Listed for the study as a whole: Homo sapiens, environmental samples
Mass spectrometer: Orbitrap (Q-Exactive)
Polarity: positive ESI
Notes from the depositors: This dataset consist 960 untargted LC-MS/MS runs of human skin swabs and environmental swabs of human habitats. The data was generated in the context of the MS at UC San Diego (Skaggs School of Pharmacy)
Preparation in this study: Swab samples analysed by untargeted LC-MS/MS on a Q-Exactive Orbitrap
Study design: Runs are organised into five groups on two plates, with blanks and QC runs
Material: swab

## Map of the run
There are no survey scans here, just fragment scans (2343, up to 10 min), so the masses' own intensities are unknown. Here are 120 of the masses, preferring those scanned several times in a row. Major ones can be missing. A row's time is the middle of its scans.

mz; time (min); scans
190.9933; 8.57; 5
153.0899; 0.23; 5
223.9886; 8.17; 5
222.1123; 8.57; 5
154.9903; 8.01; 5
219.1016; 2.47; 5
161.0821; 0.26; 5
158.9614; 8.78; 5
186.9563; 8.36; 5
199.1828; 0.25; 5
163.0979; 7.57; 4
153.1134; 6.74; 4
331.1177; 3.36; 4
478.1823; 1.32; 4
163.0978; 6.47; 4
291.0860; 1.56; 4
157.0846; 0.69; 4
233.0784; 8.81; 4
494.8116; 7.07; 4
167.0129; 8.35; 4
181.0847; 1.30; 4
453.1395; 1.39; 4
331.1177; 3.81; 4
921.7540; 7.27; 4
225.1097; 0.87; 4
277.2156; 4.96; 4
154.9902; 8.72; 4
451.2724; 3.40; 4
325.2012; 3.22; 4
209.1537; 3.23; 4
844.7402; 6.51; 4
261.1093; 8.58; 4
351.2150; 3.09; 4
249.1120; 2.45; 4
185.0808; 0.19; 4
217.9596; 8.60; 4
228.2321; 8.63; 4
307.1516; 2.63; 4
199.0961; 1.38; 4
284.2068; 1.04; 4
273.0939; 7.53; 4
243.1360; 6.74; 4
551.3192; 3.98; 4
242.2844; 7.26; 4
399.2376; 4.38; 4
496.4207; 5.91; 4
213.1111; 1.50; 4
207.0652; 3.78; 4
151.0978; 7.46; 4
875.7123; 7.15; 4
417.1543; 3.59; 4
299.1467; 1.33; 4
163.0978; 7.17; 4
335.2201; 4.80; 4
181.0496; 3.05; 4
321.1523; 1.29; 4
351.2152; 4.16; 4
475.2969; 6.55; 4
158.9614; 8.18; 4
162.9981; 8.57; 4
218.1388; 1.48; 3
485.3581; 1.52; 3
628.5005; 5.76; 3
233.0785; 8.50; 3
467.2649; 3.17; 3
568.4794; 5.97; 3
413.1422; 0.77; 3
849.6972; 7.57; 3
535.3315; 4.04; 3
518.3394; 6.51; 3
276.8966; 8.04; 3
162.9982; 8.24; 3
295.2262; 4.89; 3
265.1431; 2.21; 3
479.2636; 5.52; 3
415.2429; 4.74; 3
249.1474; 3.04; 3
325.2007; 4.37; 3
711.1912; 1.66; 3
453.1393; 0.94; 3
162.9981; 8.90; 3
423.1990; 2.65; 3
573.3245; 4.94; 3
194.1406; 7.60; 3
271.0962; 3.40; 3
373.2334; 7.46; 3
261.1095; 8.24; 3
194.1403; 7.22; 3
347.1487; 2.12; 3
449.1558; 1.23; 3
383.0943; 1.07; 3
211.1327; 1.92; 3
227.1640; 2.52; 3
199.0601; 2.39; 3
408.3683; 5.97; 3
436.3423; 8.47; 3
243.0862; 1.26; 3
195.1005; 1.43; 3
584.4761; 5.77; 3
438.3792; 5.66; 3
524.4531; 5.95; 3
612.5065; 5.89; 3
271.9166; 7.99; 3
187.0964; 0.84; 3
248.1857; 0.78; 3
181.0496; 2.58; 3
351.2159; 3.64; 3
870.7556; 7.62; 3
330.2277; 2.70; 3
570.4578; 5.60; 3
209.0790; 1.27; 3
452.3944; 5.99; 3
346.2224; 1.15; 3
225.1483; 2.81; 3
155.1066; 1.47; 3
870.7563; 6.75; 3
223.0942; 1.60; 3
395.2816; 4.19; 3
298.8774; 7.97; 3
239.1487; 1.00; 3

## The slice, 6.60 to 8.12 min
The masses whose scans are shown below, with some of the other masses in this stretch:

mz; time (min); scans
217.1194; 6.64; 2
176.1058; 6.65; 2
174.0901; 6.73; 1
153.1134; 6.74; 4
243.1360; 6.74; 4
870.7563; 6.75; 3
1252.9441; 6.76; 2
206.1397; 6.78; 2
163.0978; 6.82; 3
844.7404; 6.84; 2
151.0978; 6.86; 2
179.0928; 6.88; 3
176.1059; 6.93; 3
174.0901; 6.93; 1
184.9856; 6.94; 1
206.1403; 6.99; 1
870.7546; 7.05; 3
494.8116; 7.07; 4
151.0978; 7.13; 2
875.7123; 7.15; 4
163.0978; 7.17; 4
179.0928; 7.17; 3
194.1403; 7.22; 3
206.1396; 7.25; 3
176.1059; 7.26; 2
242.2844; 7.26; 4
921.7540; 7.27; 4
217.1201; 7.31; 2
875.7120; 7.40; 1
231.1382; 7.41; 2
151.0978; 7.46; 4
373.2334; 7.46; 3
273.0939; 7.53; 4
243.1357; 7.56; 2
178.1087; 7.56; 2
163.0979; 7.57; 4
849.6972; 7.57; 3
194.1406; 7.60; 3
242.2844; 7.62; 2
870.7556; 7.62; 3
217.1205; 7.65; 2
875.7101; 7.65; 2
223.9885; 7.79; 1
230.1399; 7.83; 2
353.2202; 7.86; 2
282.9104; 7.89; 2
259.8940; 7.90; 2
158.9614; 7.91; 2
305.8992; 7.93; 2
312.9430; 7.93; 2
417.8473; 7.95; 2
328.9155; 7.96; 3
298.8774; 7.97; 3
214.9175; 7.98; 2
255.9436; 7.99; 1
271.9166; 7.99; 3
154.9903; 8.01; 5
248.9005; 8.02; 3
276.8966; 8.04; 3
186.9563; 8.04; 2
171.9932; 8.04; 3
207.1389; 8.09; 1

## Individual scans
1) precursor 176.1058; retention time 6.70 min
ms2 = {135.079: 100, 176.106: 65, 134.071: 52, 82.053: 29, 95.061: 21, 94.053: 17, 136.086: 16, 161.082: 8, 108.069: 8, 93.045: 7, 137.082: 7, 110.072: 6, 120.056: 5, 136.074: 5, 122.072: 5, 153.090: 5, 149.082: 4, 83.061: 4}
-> Small ions: 161.082 C8H9N4+, 137.082 C6H9N4+, 134.071 C7H8N3+, 120.056 C6H6N3+, 110.072 C5H8N3+. No confident formula. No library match.

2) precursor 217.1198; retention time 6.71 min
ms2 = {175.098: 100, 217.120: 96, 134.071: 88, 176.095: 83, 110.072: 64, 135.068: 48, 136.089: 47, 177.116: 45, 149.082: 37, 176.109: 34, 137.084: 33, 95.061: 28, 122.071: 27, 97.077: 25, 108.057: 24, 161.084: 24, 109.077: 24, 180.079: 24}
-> Best ion formula, uncertain: C10H13N6+. This scan alone may not settle the call.

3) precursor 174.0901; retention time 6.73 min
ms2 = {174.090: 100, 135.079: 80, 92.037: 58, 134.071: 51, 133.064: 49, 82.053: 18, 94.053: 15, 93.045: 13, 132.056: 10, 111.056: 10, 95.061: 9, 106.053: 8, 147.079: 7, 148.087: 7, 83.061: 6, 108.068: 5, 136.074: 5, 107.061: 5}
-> Small ions: 134.071 C7H8N3+, 132.056 C7H6N3+, 107.061 C6H7N2+. No confident formula. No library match.

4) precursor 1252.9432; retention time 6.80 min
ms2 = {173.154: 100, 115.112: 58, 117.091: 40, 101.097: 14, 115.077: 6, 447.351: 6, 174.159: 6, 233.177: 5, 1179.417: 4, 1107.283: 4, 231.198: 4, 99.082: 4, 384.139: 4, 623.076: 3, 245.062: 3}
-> Small ions: 173.154 C10H21O2+, 117.091 C6H13O2+, 115.112 C7H15O+. No confident formula. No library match.

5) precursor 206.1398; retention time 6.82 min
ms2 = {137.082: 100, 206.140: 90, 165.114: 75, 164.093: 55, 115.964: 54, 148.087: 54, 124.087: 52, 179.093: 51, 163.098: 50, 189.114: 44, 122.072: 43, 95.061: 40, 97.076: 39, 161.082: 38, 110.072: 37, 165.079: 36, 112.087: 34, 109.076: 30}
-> Best ion formula, uncertain: C10H16N5+.
Peaks: 95.061 = C5H7N2+ loss of C5H9N3; 97.076 = C5H9N2+ loss of C5H7N3; 109.076 = C6H9N2+ loss of C4H7N3; 110.072 = C5H8N3+ loss of C5H8N2; 112.087 = C5H10N3+ loss of C5H6N2; 122.072 = C6H8N3+ loss of C4H8N2; 124.087 = C6H10N3+ loss of C4H6N2; 137.082 = C6H9N4+ loss of C4H7N; 148.087 = C8H10N3+ loss of C2H6N2; 161.082 = C8H9N4+ loss of C2H7N; 163.098 = C8H11N4+ loss of C2H5N; 164.093 = C7H10N5+ loss of C3H6; 165.114 = C8H13N4+ loss of C2H3N; 189.114 = C10H13N4+ loss of NH3; 206.140 = C10H16N5+ (precursor)

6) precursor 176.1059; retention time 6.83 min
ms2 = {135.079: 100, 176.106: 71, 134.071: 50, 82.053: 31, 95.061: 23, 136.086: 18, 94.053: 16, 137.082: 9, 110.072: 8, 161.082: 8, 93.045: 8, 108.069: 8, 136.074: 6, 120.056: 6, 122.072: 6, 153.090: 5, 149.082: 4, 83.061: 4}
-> Small ions: 161.082 C8H9N4+, 137.082 C6H9N4+, 134.071 C7H8N3+, 122.072 C6H8N3+, 120.056 C6H6N3+. No confident formula. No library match.

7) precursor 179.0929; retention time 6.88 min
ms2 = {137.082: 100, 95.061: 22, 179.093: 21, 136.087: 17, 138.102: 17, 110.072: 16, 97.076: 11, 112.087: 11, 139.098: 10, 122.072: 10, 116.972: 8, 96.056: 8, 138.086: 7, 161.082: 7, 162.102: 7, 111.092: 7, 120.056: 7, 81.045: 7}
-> Ion C8H11N4O+, likely [M+H]+ of C8H10N4O; structure open.
Peaks: 81.045 = C4H5N2+ loss of C4H6N2O; 95.061 = C5H7N2+ loss of C3H4N2O; 96.056 = C4H6N3+ loss of C4H5NO; 97.076 = C5H9N2+ loss of C3H2N2O; 110.072 = C5H8N3+ loss of C3H3NO; 111.092 = C6H11N2+ loss of C2N2O; 112.087 = C5H10N3+ loss of C3HNO; 120.056 = C6H6N3+ loss of C2H5NO; 122.072 = C6H8N3+ loss of C2H3NO; 136.087 = C7H10N3+ loss of HNCO; 137.082 = C6H9N4+ loss of C2H2O; 161.082 = C8H9N4+ loss of H2O; 179.093 = C8H11N4O+ (precursor)

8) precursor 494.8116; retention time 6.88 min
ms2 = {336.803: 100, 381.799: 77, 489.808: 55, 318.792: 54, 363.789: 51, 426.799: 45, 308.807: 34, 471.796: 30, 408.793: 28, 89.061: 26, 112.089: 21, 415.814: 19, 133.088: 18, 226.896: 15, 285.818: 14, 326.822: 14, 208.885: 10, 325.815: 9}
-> Reads as inorganic or metal-containing ion.

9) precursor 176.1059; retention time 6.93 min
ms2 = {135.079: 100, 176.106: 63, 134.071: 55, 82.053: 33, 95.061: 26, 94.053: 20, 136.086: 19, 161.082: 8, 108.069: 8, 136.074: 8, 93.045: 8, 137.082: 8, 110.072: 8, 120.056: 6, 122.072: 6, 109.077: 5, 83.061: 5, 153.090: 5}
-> Small ions: 161.082 C8H9N4+, 137.082 C6H9N4+, 136.086 C7H10N3+, 134.071 C7H8N3+, 122.072 C6H8N3+, 120.056 C6H6N3+, 110.072 C5H8N3+, 109.077 C6H9N2+. No confident formula. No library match.

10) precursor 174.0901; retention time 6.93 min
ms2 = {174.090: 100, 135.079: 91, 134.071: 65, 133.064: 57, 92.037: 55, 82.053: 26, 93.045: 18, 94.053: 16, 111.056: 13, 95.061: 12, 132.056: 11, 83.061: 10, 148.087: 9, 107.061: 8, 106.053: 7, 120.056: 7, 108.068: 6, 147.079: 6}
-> Small ions: 134.071 C7H8N3+, 132.056 C7H6N3+, 120.056 C6H6N3+, 107.061 C6H7N2+. No confident formula. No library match.

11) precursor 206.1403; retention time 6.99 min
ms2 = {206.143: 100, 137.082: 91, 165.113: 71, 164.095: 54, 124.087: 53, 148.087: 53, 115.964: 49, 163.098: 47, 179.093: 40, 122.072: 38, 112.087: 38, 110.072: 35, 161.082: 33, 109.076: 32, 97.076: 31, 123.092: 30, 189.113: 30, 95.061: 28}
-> Mass differences fit NH3 to 189.113, C2H7N to 161.082. Small ions: 163.098 C8H11N4+, 161.082 C8H9N4+, 148.087 C8H10N3+, 137.082 C6H9N4+, 124.087 C6H10N3+, 122.072 C6H8N3+, 112.087 C5H10N3+, 109.076 C6H9N2+, 97.076 C5H9N2+, 95.061 C5H7N2+. No confident formula. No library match.

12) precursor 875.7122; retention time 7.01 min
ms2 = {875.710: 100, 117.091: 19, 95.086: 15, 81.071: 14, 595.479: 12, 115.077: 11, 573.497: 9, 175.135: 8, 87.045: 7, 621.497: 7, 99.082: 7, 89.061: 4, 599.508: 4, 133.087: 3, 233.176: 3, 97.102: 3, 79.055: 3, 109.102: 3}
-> The ion is C55H96NaO6+. Another ion of the same compound would help confirm this.

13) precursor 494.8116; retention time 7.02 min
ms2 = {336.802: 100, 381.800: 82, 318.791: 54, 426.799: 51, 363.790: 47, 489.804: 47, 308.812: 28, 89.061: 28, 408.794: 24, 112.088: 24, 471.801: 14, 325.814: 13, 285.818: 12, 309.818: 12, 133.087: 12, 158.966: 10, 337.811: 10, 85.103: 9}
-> Reads as inorganic or metal-containing ion.

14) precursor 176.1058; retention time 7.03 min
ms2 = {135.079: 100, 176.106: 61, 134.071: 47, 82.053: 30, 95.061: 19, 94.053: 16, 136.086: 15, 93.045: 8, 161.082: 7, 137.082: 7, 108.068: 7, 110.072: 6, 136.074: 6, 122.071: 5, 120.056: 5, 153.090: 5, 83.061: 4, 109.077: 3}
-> Small ions: 161.082 C8H9N4+, 137.082 C6H9N4+, 134.071 C7H8N3+, 122.071 C6H8N3+, 120.056 C6H6N3+, 110.072 C5H8N3+. No confident formula. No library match.

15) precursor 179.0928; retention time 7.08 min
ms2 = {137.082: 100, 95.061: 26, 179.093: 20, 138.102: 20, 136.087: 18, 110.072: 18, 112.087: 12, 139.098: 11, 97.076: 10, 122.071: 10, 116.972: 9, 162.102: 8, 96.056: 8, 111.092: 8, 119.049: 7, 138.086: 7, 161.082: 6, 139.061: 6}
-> Ion C8H11N4O+, likely [M+H]+ of C8H10N4O; structure open.
Peaks: 95.061 = C5H7N2+ loss of C3H4N2O; 96.056 = C4H6N3+ loss of C4H5NO; 97.076 = C5H9N2+ loss of C3H2N2O; 110.072 = C5H8N3+ loss of C3H3NO; 111.092 = C6H11N2+ loss of C2N2O; 112.087 = C5H10N3+ loss of C3HNO; 122.071 = C6H8N3+ loss of C2H3NO; 136.087 = C7H10N3+ loss of HNCO; 137.082 = C6H9N4+ loss of C2H2O; 139.061 = C5H7N4O+ loss of C3H4; 161.082 = C8H9N4+ loss of H2O; 179.093 = C8H11N4O+ (precursor)

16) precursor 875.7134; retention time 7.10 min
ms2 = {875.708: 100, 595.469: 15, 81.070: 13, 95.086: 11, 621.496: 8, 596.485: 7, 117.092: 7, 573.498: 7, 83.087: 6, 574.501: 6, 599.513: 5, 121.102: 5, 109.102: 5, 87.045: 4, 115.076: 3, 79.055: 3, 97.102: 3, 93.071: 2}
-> The ion is C55H96NaO6+. This scan alone may not settle the call.

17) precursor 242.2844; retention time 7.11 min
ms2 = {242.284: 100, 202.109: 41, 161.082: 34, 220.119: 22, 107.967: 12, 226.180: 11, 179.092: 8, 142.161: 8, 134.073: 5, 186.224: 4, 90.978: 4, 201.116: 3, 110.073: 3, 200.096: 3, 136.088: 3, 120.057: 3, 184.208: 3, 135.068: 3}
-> Best ion formula, uncertain: C16H36N+. Some main peaks are unassigned, so the spectrum may be mixed.

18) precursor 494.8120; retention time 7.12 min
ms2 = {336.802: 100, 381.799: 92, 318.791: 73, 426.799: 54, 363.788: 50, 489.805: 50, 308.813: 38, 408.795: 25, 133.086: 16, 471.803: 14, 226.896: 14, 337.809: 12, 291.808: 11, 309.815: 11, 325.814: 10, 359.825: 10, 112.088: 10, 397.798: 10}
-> Reads as inorganic or metal-containing ion.

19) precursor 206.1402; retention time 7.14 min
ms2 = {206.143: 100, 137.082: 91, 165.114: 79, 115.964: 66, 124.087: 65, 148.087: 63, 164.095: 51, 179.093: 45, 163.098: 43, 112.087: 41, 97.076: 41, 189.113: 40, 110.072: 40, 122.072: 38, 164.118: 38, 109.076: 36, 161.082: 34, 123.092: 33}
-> Mass differences fit NH3 to 189.113, C2H7N to 161.082. Small ions: 165.114 C8H13N4+, 164.118 C9H14N3+, 163.098 C8H11N4+, 161.082 C8H9N4+, 148.087 C8H10N3+, 137.082 C6H9N4+, 124.087 C6H10N3+, 122.072 C6H8N3+, 109.076 C6H9N2+, 97.076 C5H9N2+. No confident formula. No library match.

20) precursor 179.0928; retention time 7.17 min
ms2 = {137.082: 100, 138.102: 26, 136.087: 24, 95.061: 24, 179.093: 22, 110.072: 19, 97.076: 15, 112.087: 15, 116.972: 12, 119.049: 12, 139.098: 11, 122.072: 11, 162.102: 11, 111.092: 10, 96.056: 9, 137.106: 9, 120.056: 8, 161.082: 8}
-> Ion C8H11N4O+, likely [M+H]+ of C8H10N4O; structure open.
Peaks: 95.061 = C5H7N2+ loss of C3H4N2O; 96.056 = C4H6N3+ loss of C4H5NO; 97.076 = C5H9N2+ loss of C3H2N2O; 110.072 = C5H8N3+ loss of C3H3NO; 111.092 = C6H11N2+ loss of C2N2O; 112.087 = C5H10N3+ loss of C3HNO; 120.056 = C6H6N3+ loss of C2H5NO; 122.072 = C6H8N3+ loss of C2H3NO; 136.087 = C7H10N3+ loss of HNCO; 137.082 = C6H9N4+ loss of C2H2O; 161.082 = C8H9N4+ loss of H2O; 179.093 = C8H11N4O+ (precursor)

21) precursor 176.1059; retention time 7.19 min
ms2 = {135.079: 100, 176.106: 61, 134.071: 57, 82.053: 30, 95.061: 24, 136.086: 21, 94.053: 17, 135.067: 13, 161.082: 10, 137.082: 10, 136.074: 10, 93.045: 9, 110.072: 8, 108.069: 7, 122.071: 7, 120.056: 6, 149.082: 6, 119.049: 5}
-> Small ions: 161.082 C8H9N4+, 149.082 C7H9N4+, 137.082 C6H9N4+, 136.086 C7H10N3+, 134.071 C7H8N3+, 122.071 C6H8N3+, 120.056 C6H6N3+, 110.072 C5H8N3+. No confident formula. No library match.

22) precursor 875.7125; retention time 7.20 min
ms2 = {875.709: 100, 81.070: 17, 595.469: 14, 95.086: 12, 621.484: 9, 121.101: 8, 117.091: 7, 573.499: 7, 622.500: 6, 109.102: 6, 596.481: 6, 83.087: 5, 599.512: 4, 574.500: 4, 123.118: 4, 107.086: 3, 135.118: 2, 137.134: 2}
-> Ion C55H96NaO6+, likely [M+Na]+ of C55H96O6; structure open.
Peaks: 81.070 = C6H9+; 95.086 = C7H11+; 107.086 = C8H11+; 117.091 = C6H13O2+; 121.101 = C9H13+; 123.118 = C9H15+; 573.499 = C39H66NaO+; 595.469 = C37H64NaO4+; 596.481 = C39H64O4+•; 621.484 = C39H66NaO4+; 875.709 = C55H96NaO6+ (precursor)

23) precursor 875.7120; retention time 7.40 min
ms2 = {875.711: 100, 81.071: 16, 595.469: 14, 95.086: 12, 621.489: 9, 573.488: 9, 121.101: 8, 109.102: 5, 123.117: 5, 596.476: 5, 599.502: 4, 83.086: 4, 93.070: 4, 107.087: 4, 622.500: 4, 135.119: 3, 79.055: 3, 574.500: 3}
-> Ion C55H96NaO6+, likely [M+Na]+ of C55H96O6; structure open. Class: Glycerolipids.
Peaks: 81.071 = C6H9+; 83.086 = C6H11+; 93.070 = C7H9+; 95.086 = C7H11+; 109.102 = C8H13+; 121.101 = C9H13+; 123.117 = C9H15+; 595.469 = C37H64NaO4+; 596.476 = C37H65NaO4+•; 621.489 = C41H65O4+; 875.711 = C55H96NaO6+ (precursor)

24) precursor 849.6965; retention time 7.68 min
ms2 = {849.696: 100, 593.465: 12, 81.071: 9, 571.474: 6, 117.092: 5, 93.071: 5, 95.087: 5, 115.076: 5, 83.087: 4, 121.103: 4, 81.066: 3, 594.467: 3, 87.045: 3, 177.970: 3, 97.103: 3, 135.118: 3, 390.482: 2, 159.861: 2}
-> Best ion formula, uncertain: C55H93O6+.

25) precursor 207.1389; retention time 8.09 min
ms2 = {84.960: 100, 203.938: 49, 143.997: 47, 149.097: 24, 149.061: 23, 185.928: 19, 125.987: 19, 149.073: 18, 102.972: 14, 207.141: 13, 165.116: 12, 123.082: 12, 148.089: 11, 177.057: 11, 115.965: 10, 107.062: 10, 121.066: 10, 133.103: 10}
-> Best ion formula, uncertain: C13H19O2+. The call may need more than this one scan. Some main peaks are unassigned, so the spectrum may be mixed.

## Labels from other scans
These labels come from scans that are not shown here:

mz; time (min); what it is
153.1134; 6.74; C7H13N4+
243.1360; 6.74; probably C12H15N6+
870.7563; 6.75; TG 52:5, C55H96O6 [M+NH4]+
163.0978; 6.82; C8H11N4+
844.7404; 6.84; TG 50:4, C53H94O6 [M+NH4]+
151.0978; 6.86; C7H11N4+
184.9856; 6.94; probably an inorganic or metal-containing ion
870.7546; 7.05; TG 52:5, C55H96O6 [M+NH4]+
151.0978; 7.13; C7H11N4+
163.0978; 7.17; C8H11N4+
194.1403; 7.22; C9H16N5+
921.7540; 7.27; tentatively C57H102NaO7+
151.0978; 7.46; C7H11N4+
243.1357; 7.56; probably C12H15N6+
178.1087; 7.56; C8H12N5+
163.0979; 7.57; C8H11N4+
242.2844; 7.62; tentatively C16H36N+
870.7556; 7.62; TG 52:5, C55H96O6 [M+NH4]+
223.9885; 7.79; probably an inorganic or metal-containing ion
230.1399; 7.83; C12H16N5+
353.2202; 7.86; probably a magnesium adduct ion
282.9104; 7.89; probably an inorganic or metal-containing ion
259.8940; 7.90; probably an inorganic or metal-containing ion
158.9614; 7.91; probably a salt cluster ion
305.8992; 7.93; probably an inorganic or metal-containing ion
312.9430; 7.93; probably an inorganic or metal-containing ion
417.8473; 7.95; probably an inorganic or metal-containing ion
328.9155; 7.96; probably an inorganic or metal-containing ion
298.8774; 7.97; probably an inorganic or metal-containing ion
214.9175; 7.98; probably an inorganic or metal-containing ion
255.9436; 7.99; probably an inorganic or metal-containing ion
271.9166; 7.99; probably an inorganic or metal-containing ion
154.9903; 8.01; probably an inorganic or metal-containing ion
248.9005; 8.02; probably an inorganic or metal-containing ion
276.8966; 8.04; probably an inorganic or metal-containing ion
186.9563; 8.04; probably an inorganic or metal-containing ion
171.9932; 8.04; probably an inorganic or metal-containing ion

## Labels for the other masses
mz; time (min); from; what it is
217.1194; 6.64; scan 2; tentatively C10H13N6+
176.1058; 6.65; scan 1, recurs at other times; unknown (perhaps background, or a peak's tail)
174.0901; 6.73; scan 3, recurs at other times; unknown (perhaps background, or a peak's tail)
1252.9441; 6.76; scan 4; unknown
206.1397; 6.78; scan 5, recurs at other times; tentatively C10H16N5+ (perhaps background, or a peak's tail)
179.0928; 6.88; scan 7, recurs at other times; probably C8H10N4O [M+H]+ (perhaps background, or a peak's tail)
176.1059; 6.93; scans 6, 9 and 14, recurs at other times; unknown (perhaps background, or a peak's tail)
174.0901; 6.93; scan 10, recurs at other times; unknown (perhaps background, or a peak's tail)
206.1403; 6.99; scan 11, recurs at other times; unknown (perhaps background, or a peak's tail)
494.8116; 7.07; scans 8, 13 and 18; probably an inorganic or metal-containing ion
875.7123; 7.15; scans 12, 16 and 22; probably C55H96O6 [M+Na]+
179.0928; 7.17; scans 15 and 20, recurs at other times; probably C8H10N4O [M+H]+ (perhaps background, or a peak's tail)
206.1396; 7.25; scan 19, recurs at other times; unknown (perhaps background, or a peak's tail)
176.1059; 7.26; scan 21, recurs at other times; unknown (perhaps background, or a peak's tail)
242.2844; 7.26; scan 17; tentatively C16H36N+ (the spectrum may be mixed)
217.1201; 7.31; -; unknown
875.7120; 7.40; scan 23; probably C55H96O6 [M+Na]+
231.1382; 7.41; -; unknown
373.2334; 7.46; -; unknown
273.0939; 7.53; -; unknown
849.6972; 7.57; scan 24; tentatively C55H93O6+
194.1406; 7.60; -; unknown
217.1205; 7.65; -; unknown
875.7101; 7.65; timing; probably [M+Na]+ of the molecule that gives 870.7556 (TG 52:5)
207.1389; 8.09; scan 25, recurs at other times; tentatively C13H19O2+ (the spectrum may be mixed) (perhaps background, or a peak's tail)

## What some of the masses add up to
- At 7.62 min, 2 masses probably come from one molecule, TG 52:5 (C55H96O6): 870.7556 [M+NH4]+ and 875.7101 [M+Na]+.